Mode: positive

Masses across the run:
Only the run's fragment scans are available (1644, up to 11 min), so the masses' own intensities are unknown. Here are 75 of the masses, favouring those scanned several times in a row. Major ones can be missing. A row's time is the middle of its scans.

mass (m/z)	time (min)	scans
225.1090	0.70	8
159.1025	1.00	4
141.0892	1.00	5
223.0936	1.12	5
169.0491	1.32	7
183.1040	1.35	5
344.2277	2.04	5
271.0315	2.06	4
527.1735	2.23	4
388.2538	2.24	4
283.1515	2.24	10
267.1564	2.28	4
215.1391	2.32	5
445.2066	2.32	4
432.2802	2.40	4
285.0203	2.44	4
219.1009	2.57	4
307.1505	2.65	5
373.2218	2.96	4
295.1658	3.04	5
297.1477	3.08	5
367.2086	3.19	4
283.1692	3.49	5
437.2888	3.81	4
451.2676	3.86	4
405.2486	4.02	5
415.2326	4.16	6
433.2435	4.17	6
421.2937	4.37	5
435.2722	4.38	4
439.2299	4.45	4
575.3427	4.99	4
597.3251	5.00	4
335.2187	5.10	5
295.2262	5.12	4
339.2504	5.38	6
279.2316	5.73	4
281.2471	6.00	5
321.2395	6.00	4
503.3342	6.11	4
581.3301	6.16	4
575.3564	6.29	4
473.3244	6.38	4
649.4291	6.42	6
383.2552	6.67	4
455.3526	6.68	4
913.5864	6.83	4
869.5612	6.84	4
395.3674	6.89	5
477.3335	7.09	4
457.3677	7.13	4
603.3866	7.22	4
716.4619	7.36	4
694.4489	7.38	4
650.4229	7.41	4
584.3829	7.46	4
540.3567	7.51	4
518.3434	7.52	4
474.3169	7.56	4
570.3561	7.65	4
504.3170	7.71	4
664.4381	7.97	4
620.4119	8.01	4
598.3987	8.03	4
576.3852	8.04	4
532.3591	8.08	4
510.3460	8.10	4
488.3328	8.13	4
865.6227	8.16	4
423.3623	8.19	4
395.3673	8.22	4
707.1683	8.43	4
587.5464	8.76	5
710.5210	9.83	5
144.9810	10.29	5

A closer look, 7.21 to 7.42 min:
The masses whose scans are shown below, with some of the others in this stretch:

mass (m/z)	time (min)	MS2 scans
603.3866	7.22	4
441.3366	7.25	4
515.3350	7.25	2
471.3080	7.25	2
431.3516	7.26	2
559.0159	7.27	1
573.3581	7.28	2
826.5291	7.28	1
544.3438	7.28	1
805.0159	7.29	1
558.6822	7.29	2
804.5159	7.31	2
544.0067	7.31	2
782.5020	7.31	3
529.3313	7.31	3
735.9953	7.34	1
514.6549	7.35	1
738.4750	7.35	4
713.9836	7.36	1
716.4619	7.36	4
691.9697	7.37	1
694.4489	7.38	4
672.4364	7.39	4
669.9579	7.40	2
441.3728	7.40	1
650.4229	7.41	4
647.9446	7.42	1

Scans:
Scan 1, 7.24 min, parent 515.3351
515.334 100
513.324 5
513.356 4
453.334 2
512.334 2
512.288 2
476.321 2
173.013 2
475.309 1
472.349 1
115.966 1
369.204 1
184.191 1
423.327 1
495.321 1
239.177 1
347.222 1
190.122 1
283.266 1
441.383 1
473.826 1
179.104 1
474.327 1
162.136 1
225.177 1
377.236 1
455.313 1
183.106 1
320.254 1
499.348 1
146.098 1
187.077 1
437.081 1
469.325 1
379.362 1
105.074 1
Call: Ion formula probably C29H48NaO6+. A better scan would help confirm this.

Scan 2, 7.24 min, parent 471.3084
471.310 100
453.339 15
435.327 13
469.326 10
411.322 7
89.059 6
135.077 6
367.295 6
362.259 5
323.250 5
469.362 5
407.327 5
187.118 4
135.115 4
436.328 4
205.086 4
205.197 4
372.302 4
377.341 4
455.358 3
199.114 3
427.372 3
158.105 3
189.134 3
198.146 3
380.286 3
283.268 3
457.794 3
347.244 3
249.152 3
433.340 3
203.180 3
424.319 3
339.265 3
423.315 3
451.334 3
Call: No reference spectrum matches. Formula: undetermined. Precursor loses C5H8O4 to 339.265. Fragments with one fitting formula: 89.059 C4H9O2+. Commonly read as 89.059 (polyethylene glycol unit), though other structures fit.

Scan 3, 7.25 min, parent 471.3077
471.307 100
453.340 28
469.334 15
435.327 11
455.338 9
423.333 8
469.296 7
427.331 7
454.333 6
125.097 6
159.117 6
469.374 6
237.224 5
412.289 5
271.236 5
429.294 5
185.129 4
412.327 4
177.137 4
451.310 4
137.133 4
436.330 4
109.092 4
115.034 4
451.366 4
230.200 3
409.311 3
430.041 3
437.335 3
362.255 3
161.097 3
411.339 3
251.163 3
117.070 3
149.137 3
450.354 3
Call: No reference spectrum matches. Formula: undetermined. Fragments with one fitting formula: 159.117 C12H15+, 117.070 C9H9+.

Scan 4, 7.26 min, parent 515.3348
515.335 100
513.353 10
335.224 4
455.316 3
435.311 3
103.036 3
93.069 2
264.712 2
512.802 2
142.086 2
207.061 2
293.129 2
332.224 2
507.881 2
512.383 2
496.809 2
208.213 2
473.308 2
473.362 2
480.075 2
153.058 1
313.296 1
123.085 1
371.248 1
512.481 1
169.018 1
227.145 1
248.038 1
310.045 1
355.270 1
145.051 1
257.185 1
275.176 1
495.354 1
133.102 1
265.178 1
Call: Ion formula probably C29H48NaO6+. A better scan would help confirm this.

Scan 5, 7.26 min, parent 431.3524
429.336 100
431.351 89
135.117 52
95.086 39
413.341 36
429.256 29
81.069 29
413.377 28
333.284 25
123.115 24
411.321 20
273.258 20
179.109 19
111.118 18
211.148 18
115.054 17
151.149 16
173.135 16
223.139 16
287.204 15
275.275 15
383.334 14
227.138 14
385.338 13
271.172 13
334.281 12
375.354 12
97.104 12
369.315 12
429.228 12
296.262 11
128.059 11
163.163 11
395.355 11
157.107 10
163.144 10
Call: Assigned ions: 135.117 C10H15+, 95.086 C7H11+. Composition C28H47O3+; not identified further.

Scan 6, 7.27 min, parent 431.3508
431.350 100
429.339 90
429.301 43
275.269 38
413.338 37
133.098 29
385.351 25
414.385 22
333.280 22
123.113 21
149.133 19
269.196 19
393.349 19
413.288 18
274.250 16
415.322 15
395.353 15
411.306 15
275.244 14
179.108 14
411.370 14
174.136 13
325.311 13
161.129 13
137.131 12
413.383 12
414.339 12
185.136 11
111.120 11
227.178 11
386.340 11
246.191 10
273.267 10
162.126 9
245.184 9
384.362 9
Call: Composition C28H47O3+; not identified further. A better scan would help confirm this.

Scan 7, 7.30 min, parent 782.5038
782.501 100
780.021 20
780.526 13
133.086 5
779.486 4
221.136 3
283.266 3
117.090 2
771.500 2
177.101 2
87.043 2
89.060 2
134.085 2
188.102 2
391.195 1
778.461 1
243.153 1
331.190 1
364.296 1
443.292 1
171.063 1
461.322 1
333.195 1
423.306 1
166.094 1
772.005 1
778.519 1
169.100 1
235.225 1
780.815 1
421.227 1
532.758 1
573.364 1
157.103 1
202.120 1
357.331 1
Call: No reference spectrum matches. Formula: undetermined. Fragments with one fitting formula: 133.086 C6H13O3+, 89.060 C4H9O2+, 87.043 C4H7O2+. Commonly read as 133.086 (polyethylene glycol unit), though other structures fit.

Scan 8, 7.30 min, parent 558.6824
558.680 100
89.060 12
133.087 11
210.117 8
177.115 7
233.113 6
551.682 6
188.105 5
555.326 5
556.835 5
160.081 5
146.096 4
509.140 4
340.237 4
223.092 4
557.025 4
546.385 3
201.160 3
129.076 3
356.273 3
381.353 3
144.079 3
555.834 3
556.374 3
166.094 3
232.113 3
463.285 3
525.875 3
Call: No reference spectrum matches. Formula: undetermined. Fragments with one fitting formula: 146.096 C10H12N+, 89.060 C4H9O2+. Commonly read as 89.060 (polyethylene glycol unit), though other structures fit.

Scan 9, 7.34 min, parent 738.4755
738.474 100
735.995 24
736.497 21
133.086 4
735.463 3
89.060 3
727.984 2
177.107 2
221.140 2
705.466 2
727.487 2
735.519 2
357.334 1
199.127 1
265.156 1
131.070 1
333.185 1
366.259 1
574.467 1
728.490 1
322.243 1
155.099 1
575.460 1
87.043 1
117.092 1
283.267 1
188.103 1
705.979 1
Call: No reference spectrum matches. Formula: undetermined. Fragments with one fitting formula: 133.086 C6H13O3+, 89.060 C4H9O2+. Commonly read as 133.086 (polyethylene glycol unit), though other structures fit.

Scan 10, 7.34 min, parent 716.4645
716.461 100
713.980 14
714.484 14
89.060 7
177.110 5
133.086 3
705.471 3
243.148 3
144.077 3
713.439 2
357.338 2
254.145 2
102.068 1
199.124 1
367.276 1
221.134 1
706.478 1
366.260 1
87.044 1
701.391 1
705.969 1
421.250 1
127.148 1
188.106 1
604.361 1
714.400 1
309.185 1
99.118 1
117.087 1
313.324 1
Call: Ion formula probably C34H70NO12S+. A better scan would help confirm this.

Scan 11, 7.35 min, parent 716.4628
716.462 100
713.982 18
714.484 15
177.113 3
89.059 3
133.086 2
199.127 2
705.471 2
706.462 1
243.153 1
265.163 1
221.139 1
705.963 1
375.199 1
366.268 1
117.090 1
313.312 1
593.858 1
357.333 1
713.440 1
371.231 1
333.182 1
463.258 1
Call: Ion formula probably C34H70NO12S+. A better scan would help confirm this.

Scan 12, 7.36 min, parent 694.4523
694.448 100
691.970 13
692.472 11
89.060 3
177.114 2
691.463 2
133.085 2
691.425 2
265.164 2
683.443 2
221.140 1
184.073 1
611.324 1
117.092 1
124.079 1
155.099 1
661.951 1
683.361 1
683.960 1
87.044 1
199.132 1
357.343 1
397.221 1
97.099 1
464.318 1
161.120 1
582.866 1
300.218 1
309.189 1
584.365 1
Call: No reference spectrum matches. Formula: undetermined. Fragments with one fitting formula: 117.092 C6H13O2+, 87.044 C4H7O2+.

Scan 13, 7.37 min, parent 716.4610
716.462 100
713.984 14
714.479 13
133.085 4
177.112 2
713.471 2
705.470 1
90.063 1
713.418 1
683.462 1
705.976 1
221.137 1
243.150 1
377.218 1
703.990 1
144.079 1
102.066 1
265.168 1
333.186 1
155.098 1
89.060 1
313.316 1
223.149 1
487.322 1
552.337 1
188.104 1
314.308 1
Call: Ion formula probably C34H70NO12S+. A better scan would help confirm this.

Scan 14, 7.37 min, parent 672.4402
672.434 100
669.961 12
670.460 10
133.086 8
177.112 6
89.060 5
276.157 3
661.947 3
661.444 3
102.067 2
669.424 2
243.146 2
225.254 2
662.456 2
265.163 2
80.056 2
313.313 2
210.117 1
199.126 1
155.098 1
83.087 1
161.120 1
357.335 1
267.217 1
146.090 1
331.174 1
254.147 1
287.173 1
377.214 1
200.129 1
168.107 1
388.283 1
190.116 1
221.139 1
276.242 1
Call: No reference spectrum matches. Formula: undetermined. Fragments with one fitting formula: 133.086 C6H13O3+, 89.060 C4H9O2+. Commonly read as 133.086 (polyethylene glycol unit), 89.060 (polyethylene glycol unit), though other structures fit.

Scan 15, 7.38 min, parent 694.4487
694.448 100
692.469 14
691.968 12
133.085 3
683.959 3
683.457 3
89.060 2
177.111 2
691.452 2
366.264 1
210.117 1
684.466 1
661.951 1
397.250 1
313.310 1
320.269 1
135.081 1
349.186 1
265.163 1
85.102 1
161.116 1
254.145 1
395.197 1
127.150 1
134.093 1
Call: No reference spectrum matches. Formula: undetermined. Fragments with one fitting formula: 135.081 C9H11O+, 89.060 C4H9O2+. Commonly read as 89.060 (polyethylene glycol unit), though other structures fit.

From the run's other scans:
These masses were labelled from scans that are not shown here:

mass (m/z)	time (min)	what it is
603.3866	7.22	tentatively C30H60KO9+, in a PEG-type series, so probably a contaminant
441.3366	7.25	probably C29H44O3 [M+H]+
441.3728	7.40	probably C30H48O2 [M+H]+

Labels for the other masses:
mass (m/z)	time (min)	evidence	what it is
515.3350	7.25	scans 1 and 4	tentatively C29H48NaO6+
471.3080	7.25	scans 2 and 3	not assigned
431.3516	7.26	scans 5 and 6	probably C28H47O3+
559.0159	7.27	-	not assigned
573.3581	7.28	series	likely an ethoxylated polymer, one of a series with steps of C2H4O
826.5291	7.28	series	likely an ethoxylated polymer, one of a series with steps of C2H4O
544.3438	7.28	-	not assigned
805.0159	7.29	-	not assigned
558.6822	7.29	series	likely an ethoxylated polymer, one of a series with steps of C2H4O
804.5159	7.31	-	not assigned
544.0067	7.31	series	likely an ethoxylated polymer, one of a series with steps of C2H4O
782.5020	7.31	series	likely an ethoxylated polymer, one of a series with steps of C2H4O
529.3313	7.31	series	likely an ethoxylated polymer, one of a series with steps of C2H4O
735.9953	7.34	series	likely an ethoxylated polymer, one of a series with steps of C2H4O
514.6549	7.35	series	likely an ethoxylated polymer, one of a series with steps of C2H4O
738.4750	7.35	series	likely an ethoxylated polymer, one of a series with steps of C2H4O
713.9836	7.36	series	likely an ethoxylated polymer, one of a series with steps of C2H4O
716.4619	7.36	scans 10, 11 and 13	tentatively C34H70NO12S+, in a PEG-type series, so probably a contaminant
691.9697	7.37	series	likely an ethoxylated polymer, one of a series with steps of C2H4O
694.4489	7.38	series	likely an ethoxylated polymer, one of a series with steps of C2H4O
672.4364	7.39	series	likely an ethoxylated polymer, one of a series with steps of C2H4O
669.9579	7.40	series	likely an ethoxylated polymer, one of a series with steps of C2H4O
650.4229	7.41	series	likely an ethoxylated polymer, one of a series with steps of C2H4O
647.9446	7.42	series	likely an ethoxylated polymer, one of a series with steps of C2H4O